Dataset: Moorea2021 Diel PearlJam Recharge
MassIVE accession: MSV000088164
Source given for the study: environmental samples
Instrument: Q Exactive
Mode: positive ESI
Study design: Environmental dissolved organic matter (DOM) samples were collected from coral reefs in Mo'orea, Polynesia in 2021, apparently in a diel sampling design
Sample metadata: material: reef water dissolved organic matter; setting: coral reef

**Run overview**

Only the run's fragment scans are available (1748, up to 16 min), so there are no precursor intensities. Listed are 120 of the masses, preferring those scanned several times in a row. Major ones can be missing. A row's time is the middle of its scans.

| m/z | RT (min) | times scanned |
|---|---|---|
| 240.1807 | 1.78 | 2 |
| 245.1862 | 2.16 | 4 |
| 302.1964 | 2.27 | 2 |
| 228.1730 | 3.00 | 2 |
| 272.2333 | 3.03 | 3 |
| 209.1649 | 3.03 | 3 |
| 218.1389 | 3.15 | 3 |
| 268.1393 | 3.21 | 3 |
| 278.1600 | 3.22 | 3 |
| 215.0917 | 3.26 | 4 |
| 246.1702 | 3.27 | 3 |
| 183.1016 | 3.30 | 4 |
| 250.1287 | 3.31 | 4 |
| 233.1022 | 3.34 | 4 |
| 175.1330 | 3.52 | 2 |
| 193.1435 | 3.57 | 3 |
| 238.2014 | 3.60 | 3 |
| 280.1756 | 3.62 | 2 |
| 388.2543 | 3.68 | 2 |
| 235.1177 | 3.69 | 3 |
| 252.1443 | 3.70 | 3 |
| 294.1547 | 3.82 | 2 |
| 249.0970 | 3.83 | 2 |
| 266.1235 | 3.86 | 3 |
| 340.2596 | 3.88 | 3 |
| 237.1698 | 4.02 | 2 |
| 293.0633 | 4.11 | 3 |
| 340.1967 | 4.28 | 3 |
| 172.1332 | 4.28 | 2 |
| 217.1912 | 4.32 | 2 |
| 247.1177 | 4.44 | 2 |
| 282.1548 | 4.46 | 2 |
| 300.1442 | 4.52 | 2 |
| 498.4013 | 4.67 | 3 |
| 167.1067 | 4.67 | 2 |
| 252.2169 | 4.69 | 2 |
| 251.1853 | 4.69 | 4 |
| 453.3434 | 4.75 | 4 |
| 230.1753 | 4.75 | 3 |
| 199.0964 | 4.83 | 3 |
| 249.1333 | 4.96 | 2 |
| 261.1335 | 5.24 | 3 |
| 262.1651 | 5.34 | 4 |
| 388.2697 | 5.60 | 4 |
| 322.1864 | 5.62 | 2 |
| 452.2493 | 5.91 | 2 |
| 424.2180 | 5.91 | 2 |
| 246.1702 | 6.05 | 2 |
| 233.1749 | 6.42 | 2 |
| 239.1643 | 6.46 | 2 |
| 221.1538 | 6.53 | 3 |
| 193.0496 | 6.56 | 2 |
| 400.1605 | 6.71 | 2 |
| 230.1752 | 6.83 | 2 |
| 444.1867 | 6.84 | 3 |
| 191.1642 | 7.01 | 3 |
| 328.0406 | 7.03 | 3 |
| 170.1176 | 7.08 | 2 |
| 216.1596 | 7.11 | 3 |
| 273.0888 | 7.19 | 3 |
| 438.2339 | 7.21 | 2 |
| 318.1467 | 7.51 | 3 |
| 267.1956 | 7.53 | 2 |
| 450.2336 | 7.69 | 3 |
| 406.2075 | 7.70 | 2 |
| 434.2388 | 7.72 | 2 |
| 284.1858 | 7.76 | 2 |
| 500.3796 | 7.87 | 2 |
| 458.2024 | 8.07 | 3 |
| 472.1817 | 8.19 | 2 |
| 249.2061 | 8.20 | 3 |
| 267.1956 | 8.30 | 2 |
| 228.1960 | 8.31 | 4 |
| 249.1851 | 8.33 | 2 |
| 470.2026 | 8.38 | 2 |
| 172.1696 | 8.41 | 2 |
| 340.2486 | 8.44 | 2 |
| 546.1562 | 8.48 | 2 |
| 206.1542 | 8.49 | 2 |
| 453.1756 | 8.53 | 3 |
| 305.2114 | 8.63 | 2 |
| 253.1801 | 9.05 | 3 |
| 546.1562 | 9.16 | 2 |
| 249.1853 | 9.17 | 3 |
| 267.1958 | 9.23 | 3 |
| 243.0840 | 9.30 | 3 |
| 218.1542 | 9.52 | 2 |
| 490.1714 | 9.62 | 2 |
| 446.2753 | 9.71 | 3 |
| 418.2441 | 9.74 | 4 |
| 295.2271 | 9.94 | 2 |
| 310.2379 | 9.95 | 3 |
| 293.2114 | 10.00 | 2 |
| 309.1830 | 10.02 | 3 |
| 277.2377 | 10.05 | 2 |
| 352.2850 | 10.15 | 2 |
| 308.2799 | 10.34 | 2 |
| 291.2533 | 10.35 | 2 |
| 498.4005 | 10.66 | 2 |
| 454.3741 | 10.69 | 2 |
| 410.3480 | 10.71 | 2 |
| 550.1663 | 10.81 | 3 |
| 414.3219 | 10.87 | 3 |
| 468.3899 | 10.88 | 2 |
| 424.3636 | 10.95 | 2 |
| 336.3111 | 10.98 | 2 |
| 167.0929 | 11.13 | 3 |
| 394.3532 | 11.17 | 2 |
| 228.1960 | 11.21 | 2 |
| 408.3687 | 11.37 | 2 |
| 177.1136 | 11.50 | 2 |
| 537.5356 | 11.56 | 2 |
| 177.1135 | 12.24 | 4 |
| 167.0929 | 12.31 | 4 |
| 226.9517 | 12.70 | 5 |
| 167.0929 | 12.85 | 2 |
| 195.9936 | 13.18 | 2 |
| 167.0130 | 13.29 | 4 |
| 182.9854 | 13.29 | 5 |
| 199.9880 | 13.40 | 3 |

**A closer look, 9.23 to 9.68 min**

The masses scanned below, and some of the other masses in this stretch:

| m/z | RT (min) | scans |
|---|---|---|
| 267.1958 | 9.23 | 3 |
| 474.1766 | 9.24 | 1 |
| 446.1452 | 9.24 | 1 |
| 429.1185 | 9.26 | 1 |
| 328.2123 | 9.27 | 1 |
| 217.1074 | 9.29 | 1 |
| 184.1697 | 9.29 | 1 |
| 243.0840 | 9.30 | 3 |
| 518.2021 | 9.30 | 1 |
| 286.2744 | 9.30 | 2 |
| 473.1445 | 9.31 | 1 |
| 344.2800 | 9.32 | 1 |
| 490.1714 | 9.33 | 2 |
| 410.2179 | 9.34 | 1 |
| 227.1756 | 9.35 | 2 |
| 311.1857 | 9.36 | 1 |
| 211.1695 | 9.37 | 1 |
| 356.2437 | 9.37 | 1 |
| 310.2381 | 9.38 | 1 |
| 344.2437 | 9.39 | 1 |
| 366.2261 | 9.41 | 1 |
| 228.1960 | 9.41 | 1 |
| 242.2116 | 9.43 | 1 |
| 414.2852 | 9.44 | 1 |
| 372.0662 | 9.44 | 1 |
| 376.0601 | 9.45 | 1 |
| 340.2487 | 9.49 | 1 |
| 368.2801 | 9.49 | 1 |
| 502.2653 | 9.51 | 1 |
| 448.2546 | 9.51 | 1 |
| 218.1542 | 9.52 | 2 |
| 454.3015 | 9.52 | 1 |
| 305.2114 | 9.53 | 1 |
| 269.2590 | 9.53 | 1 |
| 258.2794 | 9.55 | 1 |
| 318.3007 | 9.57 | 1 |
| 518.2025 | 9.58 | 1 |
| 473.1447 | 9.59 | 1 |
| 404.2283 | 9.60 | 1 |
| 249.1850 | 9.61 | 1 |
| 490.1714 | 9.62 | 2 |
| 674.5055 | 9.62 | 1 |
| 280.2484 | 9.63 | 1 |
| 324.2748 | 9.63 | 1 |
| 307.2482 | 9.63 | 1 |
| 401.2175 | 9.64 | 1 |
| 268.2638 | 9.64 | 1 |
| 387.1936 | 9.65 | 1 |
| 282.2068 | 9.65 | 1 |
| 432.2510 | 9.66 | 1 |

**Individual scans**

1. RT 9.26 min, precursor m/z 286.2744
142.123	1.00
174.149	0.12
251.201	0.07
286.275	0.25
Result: Ion formula C17H36NO2+; adduct and structure open.
Fragment ions:
142.123 = C8H16NO+
174.149 = C9H20NO2+
286.275 = C17H36NO2+ precursor

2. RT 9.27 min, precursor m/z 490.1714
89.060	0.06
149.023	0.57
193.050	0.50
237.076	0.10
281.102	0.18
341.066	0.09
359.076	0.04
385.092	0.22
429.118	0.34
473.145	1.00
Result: Ion C24H28NO10+, likely [M+NH4]+ of C24H24O10; structure open. Likely class: Carboxylic acids and derivatives.
Candidates for C24H24O10 [M+NH4]+, with the chance of each:
O=C1OCCOCCOC(=O)c2ccc(cc2)C(=O)OCCOCCOC(=O)c2ccc1cc2 (0.22)
O=C1OCCOCCOC(=O)c2cccc(c2)C(=O)OCCOCCOC(=O)c2cccc1c2 (0.13)
O=C1OCCOCCOC(=O)c2ccccc2C(=O)OCCOCCOC(=O)c2ccccc21 (0.05)
other (0.60)
Fragment ions:
89.060 = C4H9O2+
149.023 = C8H5O3+
193.050 = C10H9O4+
237.076 = C12H13O5+
281.102 = C14H17O6+
341.066 = C18H13O7+
359.076 = C18H15O8+
385.092 = C20H17O8+
429.118 = C22H21O9+ (loss of C2H7NO)
473.145 = C24H25O10+ (loss of NH3)

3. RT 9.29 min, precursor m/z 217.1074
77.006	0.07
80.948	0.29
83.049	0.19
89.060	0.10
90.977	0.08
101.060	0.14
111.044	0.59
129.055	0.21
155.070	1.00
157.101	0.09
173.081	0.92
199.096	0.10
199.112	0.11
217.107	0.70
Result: Ion formula C10H17O5+; adduct and structure open.
Fragment ions:
83.049 = C5H7O+
89.060 = C4H9O2+
101.060 = C5H9O2+
111.044 = C6H7O2+
129.055 = C6H9O3+ (loss of C4H8O2)
155.070 = C8H11O3+ (loss of C2H6O2)
173.081 = C8H13O4+ (loss of C2H4O)
199.096 = C10H15O4+ (loss of H2O)
217.107 = C10H17O5+ precursor

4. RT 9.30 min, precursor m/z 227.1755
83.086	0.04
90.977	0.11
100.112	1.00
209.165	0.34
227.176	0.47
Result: Ion formula C12H23N2O2+; adduct and structure open.
Fragment ions:
83.086 = C6H11+
100.112 = C6H14N+
209.165 = C12H21N2O+ (loss of H2O)
227.176 = C12H23N2O2+ precursor

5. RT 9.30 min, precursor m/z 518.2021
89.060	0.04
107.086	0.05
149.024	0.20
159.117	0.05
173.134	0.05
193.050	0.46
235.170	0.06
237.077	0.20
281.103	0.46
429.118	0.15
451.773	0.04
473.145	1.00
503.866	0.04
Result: Precursor ion composition C26H32NO10+; no structure assigned.
Fragment ions:
89.060 = C4H9O2+
107.086 = C8H11+
149.024 = C8H5O3+
159.117 = C12H15+
173.134 = C13H17+
193.050 = C10H9O4+
235.170 = C15H23O2+
237.077 = C12H13O5+
281.103 = C14H17O6+
429.118 = C22H21O9+ (loss of C4H11NO)
473.145 = C24H25O10+ (loss of C2H7N)

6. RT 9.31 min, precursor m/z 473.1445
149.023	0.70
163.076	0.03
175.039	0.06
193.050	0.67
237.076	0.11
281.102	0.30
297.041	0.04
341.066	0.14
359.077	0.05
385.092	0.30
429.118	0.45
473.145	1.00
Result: Appears at about the same time as scan 2, and the two masses fit one molecule, C24H24O10, as [M+NH4]+ there and [M+H]+ here. So this ion is probably C24H25O10+.
Fragment ions:
149.023 = C8H5O3+
163.076 = C10H11O2+
175.039 = C10H7O3+
193.050 = C10H9O4+
237.076 = C12H13O5+
281.102 = C14H17O6+
297.041 = C16H9O6+
341.066 = C18H13O7+
359.077 = C18H15O8+
385.092 = C20H17O8+ (loss of C4H8O2)
429.118 = C22H21O9+ (loss of C2H4O)
473.145 = C24H25O10+ precursor

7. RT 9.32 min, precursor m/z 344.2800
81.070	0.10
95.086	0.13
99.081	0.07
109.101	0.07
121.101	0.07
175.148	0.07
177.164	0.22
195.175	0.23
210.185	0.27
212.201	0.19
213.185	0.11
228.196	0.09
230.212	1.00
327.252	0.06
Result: Ion formula C19H38NO4+; adduct and structure open.
Fragment ions:
81.070 = C6H9+
95.086 = C7H11+
99.081 = C6H11O+
109.101 = C8H13+
121.101 = C9H13+
175.148 = C13H19+
177.164 = C13H21+
195.175 = C13H23O+
210.185 = C13H24NO+
212.201 = C13H26NO+
213.185 = C13H25O2+
228.196 = C13H26NO2+
230.212 = C13H28NO2+
327.252 = C19H35O4+ (loss of NH3)

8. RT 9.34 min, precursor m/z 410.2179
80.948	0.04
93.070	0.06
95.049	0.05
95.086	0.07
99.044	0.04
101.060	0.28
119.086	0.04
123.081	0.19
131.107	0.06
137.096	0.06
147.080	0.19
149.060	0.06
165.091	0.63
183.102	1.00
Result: Ion C21H32NO7+, likely [M+NH4]+ of C21H28O7; structure open.
Fragment ions:
93.070 = C7H9+
95.049 = C6H7O+
95.086 = C7H11+
99.044 = C5H7O2+
101.060 = C5H9O2+
119.086 = C9H11+
123.081 = C8H11O+
131.107 = C7H15O2+
137.096 = C9H13O+
147.080 = C10H11O+
149.060 = C9H9O2+
165.091 = C10H13O2+
183.102 = C10H15O3+

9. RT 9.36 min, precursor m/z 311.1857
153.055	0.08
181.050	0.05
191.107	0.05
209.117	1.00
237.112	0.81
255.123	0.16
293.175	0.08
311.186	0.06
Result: Best ion formula, uncertain: C17H27O5+.
Fragment ions:
153.055 = C8H9O3+
181.050 = C9H9O4+
191.107 = C12H15O2+
209.117 = C12H17O3+
237.112 = C13H17O4+ (loss of C4H10O)
255.123 = C13H19O5+ (loss of C4H8)
293.175 = C17H25O4+ (loss of H2O)
311.186 = C17H27O5+ precursor

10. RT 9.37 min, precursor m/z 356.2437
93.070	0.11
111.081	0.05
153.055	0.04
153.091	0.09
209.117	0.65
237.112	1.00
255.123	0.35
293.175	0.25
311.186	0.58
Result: Ion C19H34NO5+, likely [M+NH4]+ of C19H30O5; structure open.
Fragment ions:
93.070 = C7H9+
111.081 = C7H11O+
153.055 = C8H9O3+
153.091 = C9H13O2+
209.117 = C12H17O3+
255.123 = C13H19O5+
293.175 = C17H25O4+
311.186 = C17H27O5+ (loss of C2H7N)

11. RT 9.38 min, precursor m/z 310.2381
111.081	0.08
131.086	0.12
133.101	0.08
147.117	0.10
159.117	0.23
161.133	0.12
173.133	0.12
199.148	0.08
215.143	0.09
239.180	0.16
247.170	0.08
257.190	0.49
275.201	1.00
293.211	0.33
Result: Ion C18H32NO3+, likely [M+NH4]+ of C18H28O3; structure open.
Fragment ions:
111.081 = C7H11O+
131.086 = C10H11+
133.101 = C10H13+
147.117 = C11H15+
159.117 = C12H15+
161.133 = C12H17+
199.148 = C15H19+
215.143 = C15H19O+
239.180 = C18H23+
247.170 = C16H23O2+
257.190 = C18H25O+ (loss of 2 H2O + NH3)
275.201 = C18H27O2+ (loss of H2O + NH3)
293.211 = C18H29O3+ (loss of NH3)

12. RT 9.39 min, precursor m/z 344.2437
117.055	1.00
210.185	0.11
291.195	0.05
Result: Best ion formula, uncertain: C18H34NO5+.
Fragment ions:
117.055 = C5H9O3+
210.185 = C13H24NO+
291.195 = C18H27O3+ (loss of 2 H2O + NH3)

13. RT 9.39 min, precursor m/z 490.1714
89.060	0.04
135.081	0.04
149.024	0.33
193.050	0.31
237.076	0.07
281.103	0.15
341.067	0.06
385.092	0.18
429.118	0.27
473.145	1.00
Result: Ion C24H28NO10+, likely [M+NH4]+ of C24H24O10; structure open. Likely class: Carboxylic acids and derivatives.
Candidates for C24H24O10 [M+NH4]+, with the chance of each:
O=C1OCCOCCOC(=O)c2ccc(cc2)C(=O)OCCOCCOC(=O)c2ccc1cc2 (0.22)
O=C1OCCOCCOC(=O)c2cccc(c2)C(=O)OCCOCCOC(=O)c2cccc1c2 (0.13)
O=C1OCCOCCOC(=O)c2ccccc2C(=O)OCCOCCOC(=O)c2ccccc21 (0.05)
other (0.60)
Fragment ions:
89.060 = C4H9O2+
135.081 = C9H11O+
149.024 = C8H5O3+
193.050 = C10H9O4+
237.076 = C12H13O5+
281.103 = C14H17O6+
341.067 = C18H13O7+
385.092 = C20H17O8+
429.118 = C22H21O9+ (loss of C2H7NO)
473.145 = C24H25O10+ (loss of NH3)

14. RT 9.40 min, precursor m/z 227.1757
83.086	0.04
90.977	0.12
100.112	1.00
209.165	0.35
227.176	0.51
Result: Ion formula C12H23N2O2+; adduct and structure open.
Fragment ions:
83.086 = C6H11+
100.112 = C6H14N+
209.165 = C12H21N2O+ (loss of H2O)
227.176 = C12H23N2O2+ precursor

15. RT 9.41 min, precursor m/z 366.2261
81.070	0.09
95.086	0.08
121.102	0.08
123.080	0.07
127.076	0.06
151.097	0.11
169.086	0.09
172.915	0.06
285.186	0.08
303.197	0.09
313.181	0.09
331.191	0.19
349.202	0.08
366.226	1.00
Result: Best ion formula, uncertain: C18H33NNaO5+. Another ion of the same compound would help confirm this.

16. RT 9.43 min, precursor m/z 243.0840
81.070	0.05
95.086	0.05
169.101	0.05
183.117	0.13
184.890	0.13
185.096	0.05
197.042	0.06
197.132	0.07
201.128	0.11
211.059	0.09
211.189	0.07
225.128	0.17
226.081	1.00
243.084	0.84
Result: Ion C15H15OS+, likely [M+H]+ of C15H14OS; structure open. A better scan would help confirm this.
Candidates for C15H14OS [M+H]+, with the chance of each:
9,9-dimethylthioxanthene 10-oxide, CC1(C)c2ccccc2S(=O)c2ccccc21 (0.07)
2,7-dimethyl-9H-thioxanthene 10-oxide, Cc1ccc2c(c1)Cc1cc(C)ccc1S2=O (0.05)
2-ethyl-8-methyldibenzothiophene 5-oxide, CCc1ccc2c(c1)-c1cc(C)ccc1S2=O (0.03)
1,2-dimethyl-9H-thioxanthene 10-oxide, Cc1ccc2c(c1C)Cc1ccccc1S2=O (0.03)
other (0.82)
Fragment ions:
81.070 = C6H9+
95.086 = C7H11+
169.101 = C13H13+ (loss of C2H2OS)
183.117 = C14H15+ (loss of COS)
185.096 = C13H13O+ (loss of C2H2S)
197.042 = C13H9S+ (loss of C2H6O)
226.081 = C15H14S+•
243.084 = C15H15OS+ precursor

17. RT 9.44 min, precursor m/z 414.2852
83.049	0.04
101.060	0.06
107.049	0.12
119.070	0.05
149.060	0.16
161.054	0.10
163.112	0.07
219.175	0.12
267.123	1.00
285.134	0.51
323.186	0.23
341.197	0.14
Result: Ion formula C22H40NO6+; adduct and structure open.

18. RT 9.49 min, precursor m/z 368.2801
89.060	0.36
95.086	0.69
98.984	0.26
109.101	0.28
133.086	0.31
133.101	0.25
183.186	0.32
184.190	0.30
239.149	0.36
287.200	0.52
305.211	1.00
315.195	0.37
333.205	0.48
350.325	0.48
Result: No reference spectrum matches. Formula: undetermined. By mass alone: 133.101 C10H13+, 133.086 C6H13O3+, 109.101 C8H13+, 95.086 C7H11+, 89.060 C4H9O2+. Often a marker: 133.086 (polyethylene glycol unit), 89.060 (polyethylene glycol unit); isomers are possible.

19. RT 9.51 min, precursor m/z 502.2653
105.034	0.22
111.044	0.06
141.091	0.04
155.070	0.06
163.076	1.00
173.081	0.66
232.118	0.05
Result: Best ion formula, uncertain: C24H40NO10+. Another ion of the same compound would help confirm this.
Fragment ions:
105.034 = C7H5O+
111.044 = C6H7O2+
141.091 = C8H13O2+
155.070 = C8H11O3+
163.076 = C10H11O2+
173.081 = C8H13O4+
232.118 = C10H18NO5+

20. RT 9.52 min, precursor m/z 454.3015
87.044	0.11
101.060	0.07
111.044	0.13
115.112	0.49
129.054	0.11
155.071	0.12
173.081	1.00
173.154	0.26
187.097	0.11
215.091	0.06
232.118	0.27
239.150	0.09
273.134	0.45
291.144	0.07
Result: Best ion formula, uncertain: C21H44NO9+.
Fragment ions:
87.044 = C4H7O2+
101.060 = C5H9O2+
111.044 = C6H7O2+
115.112 = C7H15O+
129.054 = C6H9O3+
155.071 = C8H11O3+
173.081 = C8H13O4+
173.154 = C10H21O2+
187.097 = C9H15O4+
215.091 = C10H15O5+
232.118 = C10H18NO5+
239.150 = C10H23O6+

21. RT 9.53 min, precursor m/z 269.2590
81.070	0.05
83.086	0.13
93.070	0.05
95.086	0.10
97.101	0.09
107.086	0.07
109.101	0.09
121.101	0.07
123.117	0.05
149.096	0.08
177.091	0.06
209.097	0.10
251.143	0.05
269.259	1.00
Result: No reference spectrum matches. Formula: undetermined. By mass alone: 123.117 C9H15+, 109.101 C8H13+, 97.101 C7H13+, 95.086 C7H11+, 83.086 C6H11+, 81.070 C6H9+.

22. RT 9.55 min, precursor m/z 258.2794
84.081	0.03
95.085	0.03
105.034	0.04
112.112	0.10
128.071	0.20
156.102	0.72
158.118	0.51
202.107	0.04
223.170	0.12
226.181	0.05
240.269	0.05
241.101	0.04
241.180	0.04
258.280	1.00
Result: Best ion formula, uncertain: C16H36NO+. A better scan would help confirm this. Much of the strong signal is not assigned to this ion.

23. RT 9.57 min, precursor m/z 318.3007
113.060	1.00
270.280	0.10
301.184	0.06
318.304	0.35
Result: Best ion formula, uncertain: C18H40NO3+.
Fragment ions:
113.060 = C6H9O2+
270.280 = C17H36NO+ (loss of CH4O2)
318.304 = C18H40NO3+ precursor

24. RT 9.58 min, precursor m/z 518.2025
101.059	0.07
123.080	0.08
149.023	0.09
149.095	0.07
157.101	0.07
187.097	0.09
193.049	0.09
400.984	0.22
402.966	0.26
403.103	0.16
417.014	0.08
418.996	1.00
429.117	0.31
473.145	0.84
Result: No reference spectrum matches. Formula: undetermined. Precursor loses C2H7N to 473.145. By mass alone: 157.101 C12H13+, 123.080 C8H11O+.

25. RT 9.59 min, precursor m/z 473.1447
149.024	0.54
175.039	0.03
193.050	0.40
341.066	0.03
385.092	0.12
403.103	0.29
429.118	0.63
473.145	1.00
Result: Ion formula C24H25O10+; adduct and structure open.
Fragment ions:
149.024 = C8H5O3+
175.039 = C10H7O3+
193.050 = C10H9O4+
341.066 = C18H13O7+
385.092 = C20H17O8+ (loss of C4H8O2)
403.103 = C20H19O9+ (loss of C4H6O)
429.118 = C22H21O9+ (loss of C2H4O)
473.145 = C24H25O10+ precursor

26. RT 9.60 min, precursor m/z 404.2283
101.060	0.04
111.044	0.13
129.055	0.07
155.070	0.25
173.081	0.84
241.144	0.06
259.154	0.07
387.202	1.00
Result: Ion C19H34NO8+, likely [M+NH4]+ of C19H30O8; structure open. Likely class: Carboxylic acids and derivatives.
Candidates for C19H30O8 [M+NH4]+, with the chance of each:
CC1(C)COC(=O)CCCCC(=O)OCCOC(=O)CCCCC(=O)OC1 (0.43)
other (0.57)
Fragment ions:
101.060 = C5H9O2+
111.044 = C6H7O2+
129.055 = C6H9O3+
155.070 = C8H11O3+
173.081 = C8H13O4+
241.144 = C13H21O4+
259.154 = C13H23O5+
387.202 = C19H31O8+ (loss of NH3)

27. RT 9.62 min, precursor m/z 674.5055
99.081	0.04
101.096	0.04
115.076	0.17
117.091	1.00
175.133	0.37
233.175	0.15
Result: [M+NH4]+ of C33H68O12, probably PPG (11), CC(O)COC(C)COC(C)COC(C)COC(C)COC(C)COC(C)COC(C)COC(C)COC(C)COC(C)CO. Likely class: Organooxygen compounds.
Candidates for C33H68O12 [M+NH4]+, with the chance of each:
PPG (11), CC(O)COC(C)COC(C)COC(C)COC(C)COC(C)COC(C)COC(C)COC(C)COC(C)COC(C)CO (0.71)
other (0.29)
Fragment ions:
99.081 = C6H11O+
101.096 = C6H13O+
115.076 = C6H11O2+
117.091 = C6H13O2+
175.133 = C9H19O3+
233.175 = C12H25O4+

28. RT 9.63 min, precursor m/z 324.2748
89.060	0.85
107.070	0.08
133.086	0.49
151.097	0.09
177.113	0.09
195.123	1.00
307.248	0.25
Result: [M+NH4]+ of C16H34O5, probably CCCCCCCCOCCOCCOCCOCCO. Likely class: Organooxygen compounds.
Candidates for C16H34O5 [M+NH4]+, with the chance of each:
CCCCCCCCOCCOCCOCCOCCO (0.72)
other (0.28)
Fragment ions:
89.060 = C4H9O2+ (piece *CCOCCO)
107.070 = C4H11O3+ (piece *OCCOCCO)
133.086 = C6H13O3+ (piece *CCOCCOCCO)
151.097 = C6H15O4+ (piece *OCCOCCOCCO)
177.113 = C8H17O4+ (piece *CCOCCOCCOCCO)
195.123 = C8H19O5+ (piece *OCCOCCOCCOCCO)
307.248 = C16H35O5+ (loss of NH3)

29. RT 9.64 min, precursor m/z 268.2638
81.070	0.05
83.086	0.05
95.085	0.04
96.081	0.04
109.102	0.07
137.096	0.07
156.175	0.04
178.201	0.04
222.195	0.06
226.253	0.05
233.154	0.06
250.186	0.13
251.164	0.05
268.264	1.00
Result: Best ion formula, uncertain: C17H34NO+.

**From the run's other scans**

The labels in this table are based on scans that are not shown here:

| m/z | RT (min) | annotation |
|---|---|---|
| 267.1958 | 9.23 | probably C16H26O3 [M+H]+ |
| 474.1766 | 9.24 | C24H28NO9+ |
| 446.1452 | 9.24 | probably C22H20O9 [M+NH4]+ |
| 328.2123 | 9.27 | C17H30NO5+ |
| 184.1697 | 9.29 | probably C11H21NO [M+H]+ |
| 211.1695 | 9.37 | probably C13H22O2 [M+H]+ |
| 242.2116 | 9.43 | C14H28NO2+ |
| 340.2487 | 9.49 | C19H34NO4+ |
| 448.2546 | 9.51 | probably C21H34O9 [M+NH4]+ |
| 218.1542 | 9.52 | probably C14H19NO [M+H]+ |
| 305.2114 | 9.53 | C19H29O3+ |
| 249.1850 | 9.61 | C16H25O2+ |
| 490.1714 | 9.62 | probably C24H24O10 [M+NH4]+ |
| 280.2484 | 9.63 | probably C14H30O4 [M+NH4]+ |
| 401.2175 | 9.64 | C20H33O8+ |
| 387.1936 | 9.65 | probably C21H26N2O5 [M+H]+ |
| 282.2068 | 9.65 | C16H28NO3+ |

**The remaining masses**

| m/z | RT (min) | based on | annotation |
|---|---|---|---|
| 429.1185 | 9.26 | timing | probably [M+H]+ of the molecule that gives 446.1452 (C22H20O9) |
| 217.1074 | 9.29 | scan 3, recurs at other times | C10H17O5+ (perhaps background, or a peak's tail) |
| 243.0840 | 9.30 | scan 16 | probably C15H14OS [M+H]+ |
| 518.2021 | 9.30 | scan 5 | C26H32NO10+ |
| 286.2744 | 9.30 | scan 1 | C17H36NO2+ |
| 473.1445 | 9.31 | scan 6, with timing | probably [M+H]+ of the molecule that gives 490.1714 (C24H24O10) |
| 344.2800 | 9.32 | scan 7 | C19H38NO4+ |
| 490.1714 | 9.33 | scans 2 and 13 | probably C24H24O10 [M+NH4]+ |
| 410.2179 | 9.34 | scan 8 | probably C21H28O7 [M+NH4]+ |
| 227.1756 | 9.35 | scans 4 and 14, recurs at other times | C12H23N2O2+ (perhaps background, or a peak's tail) |
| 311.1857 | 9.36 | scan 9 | tentatively C17H27O5+ |
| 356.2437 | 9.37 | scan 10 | probably C19H30O5 [M+NH4]+ |
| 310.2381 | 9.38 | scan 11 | probably C18H28O3 [M+NH4]+ |
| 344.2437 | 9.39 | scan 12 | tentatively C18H34NO5+ |
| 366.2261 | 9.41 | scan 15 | tentatively C18H33NNaO5+ |
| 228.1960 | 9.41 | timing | probably [M+NH4]+ of the molecule that gives 211.1695 (C13H22O2) |
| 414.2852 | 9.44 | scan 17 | probably C22H40NO6+ |
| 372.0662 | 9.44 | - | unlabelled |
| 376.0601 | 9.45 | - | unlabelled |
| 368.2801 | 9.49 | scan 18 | unlabelled |
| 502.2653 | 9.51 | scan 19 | tentatively C24H40NO10+ |
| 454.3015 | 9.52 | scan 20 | tentatively C21H44NO9+ |
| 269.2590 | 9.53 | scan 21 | unlabelled |
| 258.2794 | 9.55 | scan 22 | tentatively C16H36NO+ (the spectrum may be mixed) |
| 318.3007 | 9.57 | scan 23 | tentatively C18H40NO3+ |
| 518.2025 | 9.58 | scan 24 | unlabelled |
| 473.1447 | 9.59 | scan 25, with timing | probably [M+H]+ of the molecule that gives 490.1714 (C24H24O10) |
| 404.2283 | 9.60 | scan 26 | probably C19H30O8 [M+NH4]+ |
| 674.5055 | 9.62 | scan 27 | likely PPG (11), C33H68O12 [M+NH4]+, usually a lab contaminant |
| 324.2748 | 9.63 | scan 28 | likely CCCCCCCCOCCOCCOCCOCCO, C16H34O5 [M+NH4]+, usually a lab contaminant |
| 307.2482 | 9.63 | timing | probably [M+H]+ of the molecule that gives 324.2748 (likely CCCCCCCCOCCOCCOCCOCCO), usually a lab contaminant |
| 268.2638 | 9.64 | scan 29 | tentatively C17H34NO+ |
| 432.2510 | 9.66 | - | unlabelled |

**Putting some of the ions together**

- At 9.24 min, 2 masses probably come from one molecule, C22H20O9: 446.1452 [M+NH4]+ and 429.1185 [M+H]+.
- At 9.33 min, 2 masses probably come from one molecule, C24H24O10: 490.1714 [M+NH4]+ and 473.1445 [M+H]+.
- At 9.37 min, 2 masses probably come from one molecule, C13H22O2: 211.1695 [M+H]+ and 228.1960 [M+NH4]+.
- At 9.62 min, 2 masses probably come from one molecule, C24H24O10: 490.1714 [M+NH4]+ and 473.1447 [M+H]+.
- At 9.63 min, 2 masses probably come from one molecule, likely CCCCCCCCOCCOCCOCCOCCO (C16H34O5), usually a lab contaminant: 324.2748 [M+NH4]+ and 307.2482 [M+H]+.